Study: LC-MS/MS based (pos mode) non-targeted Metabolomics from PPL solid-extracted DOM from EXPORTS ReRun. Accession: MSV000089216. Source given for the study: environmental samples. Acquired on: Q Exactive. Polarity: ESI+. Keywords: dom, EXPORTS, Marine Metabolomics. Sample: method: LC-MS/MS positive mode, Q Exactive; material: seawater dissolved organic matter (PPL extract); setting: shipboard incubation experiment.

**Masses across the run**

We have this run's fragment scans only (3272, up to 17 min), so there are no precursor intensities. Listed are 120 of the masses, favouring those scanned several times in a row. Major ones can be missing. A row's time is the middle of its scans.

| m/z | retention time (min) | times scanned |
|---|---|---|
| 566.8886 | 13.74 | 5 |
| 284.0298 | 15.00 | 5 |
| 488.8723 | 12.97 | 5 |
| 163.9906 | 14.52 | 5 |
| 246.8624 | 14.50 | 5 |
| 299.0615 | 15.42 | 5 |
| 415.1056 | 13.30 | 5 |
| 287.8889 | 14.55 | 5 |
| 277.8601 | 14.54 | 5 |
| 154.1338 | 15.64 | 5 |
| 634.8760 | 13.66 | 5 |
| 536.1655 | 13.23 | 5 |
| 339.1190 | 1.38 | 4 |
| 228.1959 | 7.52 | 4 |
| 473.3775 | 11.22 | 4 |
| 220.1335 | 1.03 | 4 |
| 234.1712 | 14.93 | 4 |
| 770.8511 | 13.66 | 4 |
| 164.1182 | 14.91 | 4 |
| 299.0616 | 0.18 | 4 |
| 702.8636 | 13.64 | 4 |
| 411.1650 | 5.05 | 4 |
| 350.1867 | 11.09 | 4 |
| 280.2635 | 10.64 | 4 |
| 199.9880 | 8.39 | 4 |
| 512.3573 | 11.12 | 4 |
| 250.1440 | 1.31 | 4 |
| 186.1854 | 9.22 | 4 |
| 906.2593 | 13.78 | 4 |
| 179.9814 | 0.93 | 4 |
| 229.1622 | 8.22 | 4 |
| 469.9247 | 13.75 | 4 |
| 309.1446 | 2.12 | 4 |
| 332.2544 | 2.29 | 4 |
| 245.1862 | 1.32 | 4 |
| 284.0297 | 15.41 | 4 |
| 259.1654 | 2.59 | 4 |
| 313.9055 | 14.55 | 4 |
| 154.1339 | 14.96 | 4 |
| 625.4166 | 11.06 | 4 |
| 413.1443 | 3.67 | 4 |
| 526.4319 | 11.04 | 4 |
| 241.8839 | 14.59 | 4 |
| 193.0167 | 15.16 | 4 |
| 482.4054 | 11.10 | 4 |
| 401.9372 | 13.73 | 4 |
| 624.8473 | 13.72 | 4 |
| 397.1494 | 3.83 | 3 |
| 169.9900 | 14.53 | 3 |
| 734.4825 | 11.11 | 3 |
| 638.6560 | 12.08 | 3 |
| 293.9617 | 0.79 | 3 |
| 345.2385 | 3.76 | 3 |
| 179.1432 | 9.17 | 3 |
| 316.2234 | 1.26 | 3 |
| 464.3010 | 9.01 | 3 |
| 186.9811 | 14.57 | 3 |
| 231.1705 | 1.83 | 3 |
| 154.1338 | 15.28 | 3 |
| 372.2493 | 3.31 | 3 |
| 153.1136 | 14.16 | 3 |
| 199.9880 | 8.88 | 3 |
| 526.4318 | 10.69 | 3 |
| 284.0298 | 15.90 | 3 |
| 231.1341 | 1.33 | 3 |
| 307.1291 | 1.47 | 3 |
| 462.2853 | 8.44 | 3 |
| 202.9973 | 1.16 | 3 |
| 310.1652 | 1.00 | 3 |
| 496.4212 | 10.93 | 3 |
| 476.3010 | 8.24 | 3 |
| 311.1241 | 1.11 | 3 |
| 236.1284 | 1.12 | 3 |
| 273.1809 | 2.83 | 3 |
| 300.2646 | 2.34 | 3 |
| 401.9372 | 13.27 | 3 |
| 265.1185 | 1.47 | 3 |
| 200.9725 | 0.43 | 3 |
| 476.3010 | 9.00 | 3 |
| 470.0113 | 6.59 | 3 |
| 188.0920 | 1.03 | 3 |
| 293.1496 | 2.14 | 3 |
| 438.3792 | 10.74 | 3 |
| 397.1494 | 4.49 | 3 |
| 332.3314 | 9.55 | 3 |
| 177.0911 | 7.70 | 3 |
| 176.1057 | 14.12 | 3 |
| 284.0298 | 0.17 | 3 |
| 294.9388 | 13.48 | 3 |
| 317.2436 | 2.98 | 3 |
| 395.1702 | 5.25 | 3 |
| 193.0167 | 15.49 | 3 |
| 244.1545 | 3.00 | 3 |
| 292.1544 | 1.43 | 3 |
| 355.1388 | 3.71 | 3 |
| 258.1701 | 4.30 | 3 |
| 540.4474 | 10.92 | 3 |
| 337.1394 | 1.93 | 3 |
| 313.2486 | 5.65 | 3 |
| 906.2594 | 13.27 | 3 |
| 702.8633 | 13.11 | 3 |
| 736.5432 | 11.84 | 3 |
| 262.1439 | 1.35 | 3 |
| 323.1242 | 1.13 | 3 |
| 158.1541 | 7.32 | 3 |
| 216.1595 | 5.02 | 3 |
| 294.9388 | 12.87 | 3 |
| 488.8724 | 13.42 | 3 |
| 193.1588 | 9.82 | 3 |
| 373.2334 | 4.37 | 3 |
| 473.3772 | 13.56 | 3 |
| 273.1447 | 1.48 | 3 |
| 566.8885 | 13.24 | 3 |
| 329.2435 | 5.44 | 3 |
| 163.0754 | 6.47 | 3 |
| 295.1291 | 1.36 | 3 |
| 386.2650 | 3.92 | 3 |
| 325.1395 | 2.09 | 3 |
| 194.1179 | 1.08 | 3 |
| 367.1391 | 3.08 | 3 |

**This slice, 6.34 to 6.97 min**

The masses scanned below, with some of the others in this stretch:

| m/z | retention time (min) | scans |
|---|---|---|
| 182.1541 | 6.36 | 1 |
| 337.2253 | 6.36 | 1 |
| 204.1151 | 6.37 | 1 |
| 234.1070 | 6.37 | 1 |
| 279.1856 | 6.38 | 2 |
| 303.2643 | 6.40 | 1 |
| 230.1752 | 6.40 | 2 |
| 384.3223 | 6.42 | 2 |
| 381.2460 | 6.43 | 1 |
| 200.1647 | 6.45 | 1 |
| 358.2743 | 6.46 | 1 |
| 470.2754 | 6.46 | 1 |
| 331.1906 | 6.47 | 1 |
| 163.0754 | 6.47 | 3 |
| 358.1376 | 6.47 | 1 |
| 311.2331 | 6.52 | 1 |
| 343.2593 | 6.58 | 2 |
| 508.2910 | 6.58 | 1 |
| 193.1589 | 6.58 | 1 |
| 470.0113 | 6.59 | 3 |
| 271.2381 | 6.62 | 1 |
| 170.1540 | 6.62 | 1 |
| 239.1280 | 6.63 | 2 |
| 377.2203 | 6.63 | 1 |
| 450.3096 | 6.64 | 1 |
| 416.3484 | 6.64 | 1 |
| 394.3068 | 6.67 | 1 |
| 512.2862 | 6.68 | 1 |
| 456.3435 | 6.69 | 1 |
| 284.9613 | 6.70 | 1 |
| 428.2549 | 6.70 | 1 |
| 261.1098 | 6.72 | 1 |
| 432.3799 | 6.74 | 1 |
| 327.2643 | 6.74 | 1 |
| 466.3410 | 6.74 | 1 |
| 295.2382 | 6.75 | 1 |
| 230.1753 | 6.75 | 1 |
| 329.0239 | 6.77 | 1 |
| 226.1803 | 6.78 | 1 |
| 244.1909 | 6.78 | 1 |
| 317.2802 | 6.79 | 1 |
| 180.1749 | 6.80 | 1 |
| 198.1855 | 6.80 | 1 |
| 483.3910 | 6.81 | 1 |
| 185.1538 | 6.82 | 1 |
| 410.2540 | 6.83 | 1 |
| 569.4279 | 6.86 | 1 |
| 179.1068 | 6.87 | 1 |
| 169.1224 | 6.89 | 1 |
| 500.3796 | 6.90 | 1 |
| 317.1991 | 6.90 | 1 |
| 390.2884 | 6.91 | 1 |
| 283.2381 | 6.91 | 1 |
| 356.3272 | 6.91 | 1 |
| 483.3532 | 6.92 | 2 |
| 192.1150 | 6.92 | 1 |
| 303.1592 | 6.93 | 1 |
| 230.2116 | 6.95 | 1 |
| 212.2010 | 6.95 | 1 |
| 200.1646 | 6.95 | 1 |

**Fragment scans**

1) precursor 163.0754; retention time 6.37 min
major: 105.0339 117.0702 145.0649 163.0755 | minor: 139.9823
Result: C10H11O2+; most likely C10H10O2 as [M+H]+. No structure assigned. Estimated probability 0.80.
Structure candidates for C10H10O2 [M+H]+, most likely first: 6% Benzoylacetone, CC(=O)CC(=O)c1ccccc1 | 3% 4-oxo-4-phenylbutanal, O=CCCC(=O)c1ccccc1 | 3% Allyl benzoate, C=CCOC(=O)c1ccccc1 | 88% none of these
Annotated peaks: 105.0339: C7H5O+ (loss of C3H6O) | 117.0702: C9H9+ (loss of CH2O2) | 145.0649: C10H9O+ (loss of H2O) | 163.0755: precursor

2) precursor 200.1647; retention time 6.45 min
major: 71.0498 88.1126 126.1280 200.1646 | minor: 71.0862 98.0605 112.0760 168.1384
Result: The ion is C11H22NO2+. Estimated probability 0.99.
Annotated peaks: 71.0498: C4H7O+ | 71.0862: C5H11+ | 88.1126: C5H14N+ | 98.0605: C5H8NO+ | 112.0760: C6H10NO+ (loss of C5H12O) | 126.1280: C8H16N+ (loss of C3H6O2) | 168.1384: C10H18NO+ (loss of CH4O) | 200.1646: precursor

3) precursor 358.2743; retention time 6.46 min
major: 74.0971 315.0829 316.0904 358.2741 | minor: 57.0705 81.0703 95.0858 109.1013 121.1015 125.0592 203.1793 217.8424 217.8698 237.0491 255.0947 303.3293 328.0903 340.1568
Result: The ion is C23H36NO2+. A better scan would help confirm this.

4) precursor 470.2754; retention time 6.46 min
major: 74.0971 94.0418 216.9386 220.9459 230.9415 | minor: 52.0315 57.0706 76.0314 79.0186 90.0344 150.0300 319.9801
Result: Low-mass fragments fit 150.0300 C6H4N3O2+, 90.0344 C6H4N+, 74.0971 C4H12N+.

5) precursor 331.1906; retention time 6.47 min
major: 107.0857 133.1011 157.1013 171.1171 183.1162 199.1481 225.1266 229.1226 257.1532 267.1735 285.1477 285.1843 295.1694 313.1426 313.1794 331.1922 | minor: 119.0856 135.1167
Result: The ion is C20H27O4+. Estimated probability 1.00.
Annotated peaks: 107.0857: C8H11+ | 119.0856: C9H11+ | 133.1011: C10H13+ | 135.1167: C10H15+ | 157.1013: C12H13+ | 171.1171: C13H15+ | 199.1481: C15H19+ | 229.1226: C15H17O2+ | 295.1694: C20H23O2+ (loss of 2 H2O) | 331.1922: precursor

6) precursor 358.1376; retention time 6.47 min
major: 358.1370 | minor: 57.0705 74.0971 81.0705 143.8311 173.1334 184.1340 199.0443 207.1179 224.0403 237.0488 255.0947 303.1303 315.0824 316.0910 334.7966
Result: C22H20N3S+; most likely C22H19N3S as [M+H]+. No structure assigned.

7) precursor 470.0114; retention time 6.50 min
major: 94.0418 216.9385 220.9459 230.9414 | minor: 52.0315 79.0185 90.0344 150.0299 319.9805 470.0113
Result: Putatively Iodonitrotetrazolium (C19H13IN5O2, [M]+): O=[N+]([O-])c1ccc(-[n+]2nc(-c3ccccc3)nn2-c2ccc(I)cc2)cc1. Class: Organoheterocyclic compounds > Azoles.

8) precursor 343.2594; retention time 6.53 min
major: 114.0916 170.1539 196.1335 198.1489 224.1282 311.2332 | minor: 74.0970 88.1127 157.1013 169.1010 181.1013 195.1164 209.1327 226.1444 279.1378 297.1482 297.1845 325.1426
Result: C18H35N2O4+; most likely C18H34N2O4 as [M+H]+. No structure assigned. Estimated probability 0.92.
Annotated peaks: 74.0970: C4H12N+ | 88.1127: C5H14N+ | 114.0916: C6H12NO+ | 157.1013: C12H13+ | 169.1010: C13H13+ | 170.1539: C10H20NO+ | 181.1013: C14H13+ | 196.1335: C11H18NO2+ | 198.1489: C11H20NO2+ | 226.1444: C12H20NO3+ | 311.2332: C17H31N2O3+ (loss of CH4O)

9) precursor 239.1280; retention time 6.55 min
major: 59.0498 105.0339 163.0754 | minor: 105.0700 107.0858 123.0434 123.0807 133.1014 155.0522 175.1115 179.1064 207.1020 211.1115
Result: C13H19O4+; most likely C13H18O4 as [M+H]+. No structure assigned. Estimated probability 0.92. Likely class: Benzene and substituted derivatives.
Annotated peaks: 59.0498: C3H7O+ | 105.0339: C7H5O+ | 105.0700: C8H9+ | 107.0858: C8H11+ | 123.0434: C7H7O2+ | 123.0807: C8H11O+ | 133.1014: C10H13+ | 163.0754: C10H11O2+ (loss of C3H8O2) | 175.1115: C12H15O+ (loss of CH2O2 + H2O) | 179.1064: C11H15O2+ (loss of C2H4O2) | 207.1020: C12H15O3+ (loss of CH4O)

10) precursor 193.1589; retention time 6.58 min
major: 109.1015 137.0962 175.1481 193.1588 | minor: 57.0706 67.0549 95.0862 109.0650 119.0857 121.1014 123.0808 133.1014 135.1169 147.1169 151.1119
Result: C13H21O+; most likely C13H20O as [M+H]+. No structure assigned. Estimated probability 0.79.
Structure candidates for C13H20O [M+H]+, most likely first: 42% Ionone, CC(=O)C=CC1C(C)=CCCC1(C)C | 4% 3,5,5-trimethyl-6-(2-methylprop-1-enyl)cyclohex-3-en-1-one, CC(C)=CC1C(=O)CC(C)=CC1(C)C | 54% none of these
Annotated peaks: 57.0706: C4H9+ | 67.0549: C5H7+ | 95.0862: C7H11+ (loss of C6H10O) | 109.0650: C7H9O+ (loss of C6H12) | 109.1015: C8H13+ (loss of C5H8O) | 119.0857: C9H11+ (loss of C4H10O) | 121.1014: C9H13+ (loss of C4H8O) | 123.0808: C8H11O+ (loss of C5H10) | 133.1014: C10H13+ (loss of C3H8O) | 135.1169: C10H15+ (loss of C3H6O) | 137.0962: C9H13O+ (loss of C4H8) | 147.1169: C11H15+ (loss of C2H6O) | 151.1119: C10H15O+ (loss of C3H6) | 175.1481: C13H19+ (loss of H2O) | 193.1588: precursor

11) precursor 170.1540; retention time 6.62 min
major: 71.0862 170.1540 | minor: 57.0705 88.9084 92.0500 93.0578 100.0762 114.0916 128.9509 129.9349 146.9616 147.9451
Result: The ion is C10H20NO+. May be an in-source fragment. Estimated probability 1.00.
Annotated peaks: 57.0705: C4H9+ | 71.0862: C5H11+ (loss of C5H9NO) | 100.0762: C5H10NO+ (loss of C5H10) | 114.0916: C6H12NO+ (loss of C4H8) | 170.1540: precursor

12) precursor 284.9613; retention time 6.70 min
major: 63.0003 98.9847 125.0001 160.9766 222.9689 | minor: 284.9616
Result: C6H12Cl3O4P, seen as [M+H]+. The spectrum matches Tris(2-chloroethyl) phosphate, ClCCOP(=O)(OCCCl)OCCCl (MSI level 2). Belongs to Organic phosphoric acids and derivatives.

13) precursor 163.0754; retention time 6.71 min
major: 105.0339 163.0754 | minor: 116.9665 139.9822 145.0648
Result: The ion is C10H11O2+. Estimated probability 1.00.
Annotated peaks: 105.0339: C7H5O+ (loss of C3H6O) | 145.0648: C10H9O+ (loss of H2O) | 163.0754: precursor

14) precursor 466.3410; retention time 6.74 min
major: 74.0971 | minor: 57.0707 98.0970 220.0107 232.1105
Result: Low-mass fragments fit 98.0970 C6H12N+, 74.0971 C4H12N+.

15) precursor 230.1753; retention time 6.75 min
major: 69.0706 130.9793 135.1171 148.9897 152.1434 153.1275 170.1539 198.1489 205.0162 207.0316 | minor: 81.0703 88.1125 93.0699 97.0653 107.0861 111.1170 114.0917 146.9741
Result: C12H24NO3+; most likely C12H23NO3 as [M+H]+. No structure assigned. Estimated probability 0.94.
Annotated peaks: 69.0706: C5H9+ | 81.0703: C6H9+ | 88.1125: C5H14N+ | 93.0699: C7H9+ | 97.0653: C6H9O+ | 107.0861: C8H11+ | 111.1170: C8H15+ | 114.0917: C6H12NO+ | 135.1171: C10H15+ | 152.1434: C10H18N+ (loss of C2H6O3) | 153.1275: C10H17O+ (loss of C2H7NO2) | 170.1539: C10H20NO+ (loss of C2H4O2) | 198.1489: C11H20NO2+ (loss of CH4O)

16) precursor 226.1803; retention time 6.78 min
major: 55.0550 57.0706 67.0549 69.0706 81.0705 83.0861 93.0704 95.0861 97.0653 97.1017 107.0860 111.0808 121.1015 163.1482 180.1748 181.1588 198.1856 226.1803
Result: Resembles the [M+H-H2O]+ spectrum of FA 13:1;O2 (m/z 227.1642); the precursor differs by +HN -O. Ion formula C13H24NO2+. Suggests O replaced by NH (such as acid to amide). The formula is firmer than the structure.
Annotated peaks: 55.0550: C4H7+ | 57.0706: C4H9+ | 67.0549: C5H7+ | 69.0706: C5H9+ | 81.0705: C6H9+ | 83.0861: C6H11+ | 93.0704: C7H9+ | 95.0861: C7H11+ | 97.0653: C6H9O+ | 97.1017: C7H13+ | 107.0860: C8H11+ | 111.0808: C7H11O+ | 121.1015: C9H13+ | 163.1482: C12H19+ (loss of CH5NO2) | 180.1748: C12H22N+ (loss of CH2O2) | 181.1588: C12H21O+ (loss of CH3NO) | 226.1803: precursor

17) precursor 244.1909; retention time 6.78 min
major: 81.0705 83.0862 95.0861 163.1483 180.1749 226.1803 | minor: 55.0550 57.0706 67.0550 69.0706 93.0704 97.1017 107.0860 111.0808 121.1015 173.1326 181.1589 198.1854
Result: C13H26NO3+; most likely C13H25NO3 as [M+H]+. No structure assigned. Estimated probability 0.98. Likely class: Fatty Acyls.
Structure candidates for C13H25NO3 [M+H]+, most likely first: 21% 13-amino-13-oxotridecanoic acid, NC(=O)CCCCCCCCCCCC(=O)O (in silico) | 79% none of these
Annotated peaks: 55.0550: C4H7+ | 57.0706: C4H9+ | 67.0550: C5H7+ | 69.0706: C5H9+ | 81.0705: C6H9+ | 83.0862: C6H11+ | 93.0704: C7H9+ | 95.0861: C7H11+ | 97.1017: C7H13+ | 107.0860: C8H11+ | 111.0808: C7H11O+ | 121.1015: C9H13+ | 163.1483: C12H19+ | 173.1326: C13H17+ | 180.1749: C12H22N+ (loss of CH2O2 + H2O) | 181.1589: C12H21O+ (loss of CH5NO2) | 198.1854: C12H24NO+ (loss of CH2O2) | 226.1803: C13H24NO2+ (loss of H2O)

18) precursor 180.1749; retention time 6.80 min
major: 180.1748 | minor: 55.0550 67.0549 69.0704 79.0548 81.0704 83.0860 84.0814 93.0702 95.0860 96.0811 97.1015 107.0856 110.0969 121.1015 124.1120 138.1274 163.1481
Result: The ion is C12H22N+. May be an in-source fragment. Estimated probability 1.00.
Annotated peaks: 55.0550: C4H7+ | 67.0549: C5H7+ | 69.0704: C5H9+ | 79.0548: C6H7+ | 81.0704: C6H9+ (loss of C6H13N) | 83.0860: C6H11+ (loss of C6H11N) | 84.0814: C5H10N+ (loss of C7H12) | 93.0702: C7H9+ (loss of C5H13N) | 95.0860: C7H11+ (loss of C5H11N) | 96.0811: C6H10N+ (loss of C6H12) | 97.1015: C7H13+ (loss of C5H9N) | 107.0856: C8H11+ (loss of C4H11N) | 110.0969: C7H12N+ (loss of C5H10) | 121.1015: C9H13+ (loss of C3H9N) | 124.1120: C8H14N+ (loss of C4H8) | 138.1274: C9H16N+ (loss of C3H6) | 163.1481: C12H19+ (loss of NH3) | 180.1748: precursor

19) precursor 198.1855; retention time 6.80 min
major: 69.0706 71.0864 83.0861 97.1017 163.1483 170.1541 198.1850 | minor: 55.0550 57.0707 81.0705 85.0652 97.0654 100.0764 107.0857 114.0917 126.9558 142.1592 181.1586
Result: The ion is C12H24NO+. Estimated probability 1.00.
Annotated peaks: 55.0550: C4H7+ | 57.0707: C4H9+ | 69.0706: C5H9+ | 71.0864: C5H11+ | 81.0705: C6H9+ | 83.0861: C6H11+ | 85.0652: C5H9O+ | 97.0654: C6H9O+ | 97.1017: C7H13+ | 100.0764: C5H10NO+ (loss of C7H14) | 107.0857: C8H11+ | 114.0917: C6H12NO+ (loss of C6H12) | 142.1592: C9H20N+ (loss of C3H4O) | 163.1483: C12H19+ (loss of H2O + NH3) | 170.1541: C10H20NO+ (loss of C2H4) | 181.1586: C12H21O+ (loss of NH3) | 198.1850: precursor

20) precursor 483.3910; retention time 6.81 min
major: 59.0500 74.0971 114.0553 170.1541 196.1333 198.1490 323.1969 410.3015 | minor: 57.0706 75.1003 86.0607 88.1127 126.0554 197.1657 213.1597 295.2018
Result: Low-mass fragments fit 170.1541 C10H20NO+, 126.0554 C6H8NO2+, 114.0553 C5H8NO2+, 88.1127 C5H14N+, 74.0971 C4H12N+. Ranked ion formulas (unconfirmed): C26H51N4O4+, score 0.26.

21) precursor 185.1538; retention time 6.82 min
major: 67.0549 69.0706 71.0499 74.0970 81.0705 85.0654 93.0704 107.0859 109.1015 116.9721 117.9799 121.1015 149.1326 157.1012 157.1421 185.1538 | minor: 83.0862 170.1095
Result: C11H21O2+; most likely C11H20O2 as [M+H]+. No structure assigned. Estimated probability 0.91.
Annotated peaks: 67.0549: C5H7+ | 69.0706: C5H9+ | 71.0499: C4H7O+ | 81.0705: C6H9+ | 83.0862: C6H11+ | 85.0654: C5H9O+ | 93.0704: C7H9+ | 107.0859: C8H11+ | 109.1015: C8H13+ (loss of C3H8O2) | 121.1015: C9H13+ | 149.1326: C11H17+ (loss of 2 H2O) | 185.1538: precursor

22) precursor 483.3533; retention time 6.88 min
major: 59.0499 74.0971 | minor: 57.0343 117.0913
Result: Likely PPG (8), CC(O)COC(C)COC(C)COC(C)COC(C)COC(C)COC(C)COC(C)CO or a close isomer (C24H50O9, [M+H]+). Estimated probability 0.78. Likely class: Organooxygen compounds.
Structure candidates for C24H50O9 [M+H]+, most likely first: 43% PPG (8), CC(O)COC(C)COC(C)COC(C)COC(C)COC(C)COC(C)COC(C)CO | 6% CC(O)COC(C)COC(C)COC(C)COCC(C)OCC(C)OCC(C)OCC(C)O | 51% none of these
Annotated peaks: 57.0343: C3H5O+ | 59.0499: C3H7O+ | 117.0913: C6H13O2+

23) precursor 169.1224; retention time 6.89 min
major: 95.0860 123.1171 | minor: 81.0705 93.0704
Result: The ion is C10H17O2+. Estimated probability 1.00.
Annotated peaks: 81.0705: C6H9+ (loss of C4H8O2) | 93.0704: C7H9+ (loss of C3H8O2) | 95.0860: C7H11+ (loss of C3H6O2) | 123.1171: C9H15+ (loss of CH2O2)

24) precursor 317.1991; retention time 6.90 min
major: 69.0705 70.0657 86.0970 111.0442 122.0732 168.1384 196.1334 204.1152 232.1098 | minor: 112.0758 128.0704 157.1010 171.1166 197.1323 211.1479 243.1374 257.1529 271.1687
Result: Reads as calcium adduct ion (CaC13H31N3O3+). Estimated probability 0.51.

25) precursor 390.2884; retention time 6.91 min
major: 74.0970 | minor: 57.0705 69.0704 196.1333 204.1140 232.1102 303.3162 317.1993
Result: Low-mass fragments fit 74.0970 C4H12N+, 57.0705 C4H9+.

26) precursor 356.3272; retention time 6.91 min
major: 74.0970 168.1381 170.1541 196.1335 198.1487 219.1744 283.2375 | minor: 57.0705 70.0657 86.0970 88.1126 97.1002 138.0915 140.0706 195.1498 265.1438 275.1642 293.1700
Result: Low-mass fragments fit 170.1541 C10H20NO+, 140.0706 C7H10NO2+, 138.0915 C8H12NO+, 88.1126 C5H14N+, 86.0970 C5H12N+, 74.0970 C4H12N+, 70.0657 C4H8N+.

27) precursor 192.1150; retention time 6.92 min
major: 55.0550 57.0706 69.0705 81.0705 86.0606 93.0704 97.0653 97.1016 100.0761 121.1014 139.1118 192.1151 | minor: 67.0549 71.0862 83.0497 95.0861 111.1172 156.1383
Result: Ion formula probably C9H19ClNO+. This spectrum alone may not be enough to confirm it. Estimated probability 0.81.
Structure candidates for C9H18ClNO [M+H]+, most likely first: 31% N-(4-chlorobutyl)pentanamide, CCCCC(=O)NCCCCCl | 13% N-(4-chlorobutyl)-3-methylbutanamide, CC(C)CC(=O)NCCCCCl | 56% none of these
Annotated peaks: 55.0550: C4H7+ | 57.0706: C4H9+ | 67.0549: C5H7+ | 69.0705: C5H9+ | 71.0862: C5H11+ | 81.0705: C6H9+ | 83.0497: C5H7O+ | 86.0606: C4H8NO+ | 93.0704: C7H9+ | 95.0861: C7H11+ | 97.0653: C6H9O+ | 97.1016: C7H13+ (loss of C2H6ClNO) | 100.0761: C5H10NO+ (loss of C4H9Cl) | 111.1172: C8H15+ (loss of CH4ClNO) | 156.1383: C9H18NO+ (loss of HCl) | 192.1151: precursor

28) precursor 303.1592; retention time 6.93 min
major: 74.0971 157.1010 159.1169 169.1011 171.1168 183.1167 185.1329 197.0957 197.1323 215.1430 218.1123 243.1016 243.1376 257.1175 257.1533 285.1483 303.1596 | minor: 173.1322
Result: The ion is C18H23O4+. Estimated probability 1.00.
Annotated peaks: 157.1010: C12H13+ | 159.1169: C12H15+ | 169.1011: C13H13+ | 171.1168: C13H15+ | 173.1322: C13H17+ | 183.1167: C14H15+ | 185.1329: C14H17+ | 197.1323: C15H17+ | 215.1430: C15H19O+ (loss of C3H4O3) | 243.1016: C15H15O3+ (loss of C3H8O) | 257.1175: C16H17O3+ (loss of C2H6O) | 303.1596: precursor

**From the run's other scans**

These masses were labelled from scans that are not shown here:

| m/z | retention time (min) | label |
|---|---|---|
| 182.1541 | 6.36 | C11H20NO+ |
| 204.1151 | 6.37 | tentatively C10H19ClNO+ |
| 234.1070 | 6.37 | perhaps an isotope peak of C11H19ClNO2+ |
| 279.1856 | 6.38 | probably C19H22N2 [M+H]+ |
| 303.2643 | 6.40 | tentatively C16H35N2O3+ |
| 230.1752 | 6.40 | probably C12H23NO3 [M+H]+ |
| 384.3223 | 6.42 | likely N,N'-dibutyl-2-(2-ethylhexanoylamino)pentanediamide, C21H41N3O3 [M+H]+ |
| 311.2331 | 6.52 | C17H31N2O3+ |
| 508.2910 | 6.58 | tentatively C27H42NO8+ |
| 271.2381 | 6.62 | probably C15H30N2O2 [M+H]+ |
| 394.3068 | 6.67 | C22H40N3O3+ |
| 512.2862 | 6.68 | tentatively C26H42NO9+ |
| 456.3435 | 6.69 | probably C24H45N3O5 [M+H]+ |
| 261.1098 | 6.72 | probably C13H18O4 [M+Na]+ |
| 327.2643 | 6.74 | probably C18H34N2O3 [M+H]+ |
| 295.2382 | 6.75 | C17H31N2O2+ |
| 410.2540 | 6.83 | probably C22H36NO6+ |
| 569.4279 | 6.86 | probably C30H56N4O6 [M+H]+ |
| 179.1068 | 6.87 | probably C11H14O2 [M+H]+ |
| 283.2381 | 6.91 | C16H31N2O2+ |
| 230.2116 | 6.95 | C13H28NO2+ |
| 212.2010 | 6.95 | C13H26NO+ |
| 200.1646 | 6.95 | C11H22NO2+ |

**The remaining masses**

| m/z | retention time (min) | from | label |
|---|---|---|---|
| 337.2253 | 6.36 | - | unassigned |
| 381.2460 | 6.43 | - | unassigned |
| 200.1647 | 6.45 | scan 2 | C11H22NO2+ |
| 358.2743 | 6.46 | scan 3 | probably C23H36NO2+ |
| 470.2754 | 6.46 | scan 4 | unassigned |
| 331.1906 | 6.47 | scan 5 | C20H27O4+ |
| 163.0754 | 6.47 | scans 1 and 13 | probably C10H10O2 [M+H]+ |
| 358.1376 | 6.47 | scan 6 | probably C22H19N3S [M+H]+ |
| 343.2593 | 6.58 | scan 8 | probably C18H34N2O4 [M+H]+ |
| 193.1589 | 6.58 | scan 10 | probably C13H20O [M+H]+ |
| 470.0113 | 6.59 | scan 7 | putatively Iodonitrotetrazolium, C19H13IN5O2 [M]+ |
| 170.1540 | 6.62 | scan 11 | C10H20NO+ |
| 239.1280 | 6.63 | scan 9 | probably C13H18O4 [M+H]+ |
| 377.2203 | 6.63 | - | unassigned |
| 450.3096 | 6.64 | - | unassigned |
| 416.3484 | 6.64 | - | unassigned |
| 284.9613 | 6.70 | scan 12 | putatively Tris(2-chloroethyl) phosphate, C6H12Cl3O4P [M+H]+, usually a lab contaminant |
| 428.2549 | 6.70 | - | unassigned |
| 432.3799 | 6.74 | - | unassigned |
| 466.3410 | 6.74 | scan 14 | unassigned |
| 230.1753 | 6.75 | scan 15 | probably C12H23NO3 [M+H]+ |
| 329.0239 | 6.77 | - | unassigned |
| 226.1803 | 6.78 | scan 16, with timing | probably [M+H-H2O]+ of the molecule that gives 244.1909 (C13H25NO3) |
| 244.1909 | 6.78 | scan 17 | probably C13H25NO3 [M+H]+ |
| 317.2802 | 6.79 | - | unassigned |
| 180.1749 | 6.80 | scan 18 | C12H22N+ |
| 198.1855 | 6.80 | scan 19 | C12H24NO+ |
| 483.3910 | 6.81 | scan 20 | unassigned |
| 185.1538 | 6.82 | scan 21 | probably C11H20O2 [M+H]+ |
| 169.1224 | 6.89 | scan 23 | C10H17O2+ |
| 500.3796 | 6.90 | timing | probably [M+NH4]+ of the molecule that gives 483.3532 (likely PPG (8) or an isomer), usually a lab contaminant |
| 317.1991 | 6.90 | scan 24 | probably a calcium adduct ion |
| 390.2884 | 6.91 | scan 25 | unassigned |
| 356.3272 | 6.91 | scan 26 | unassigned |
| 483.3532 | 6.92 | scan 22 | likely PPG (8) or an isomer, C24H50O9 [M+H]+, usually a lab contaminant |
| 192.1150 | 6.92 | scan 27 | tentatively C9H19ClNO+ |
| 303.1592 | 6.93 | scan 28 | C18H23O4+ |

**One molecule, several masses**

- At 6.78 min, 2 masses probably come from one molecule, C13H25NO3: 244.1909 [M+H]+ and 226.1803 [M+H-H2O]+.
- At 6.92 min, 2 masses probably come from one molecule, likely PPG (8) or an isomer (C24H50O9), usually a lab contaminant: 483.3532 [M+H]+ and 500.3796 [M+NH4]+.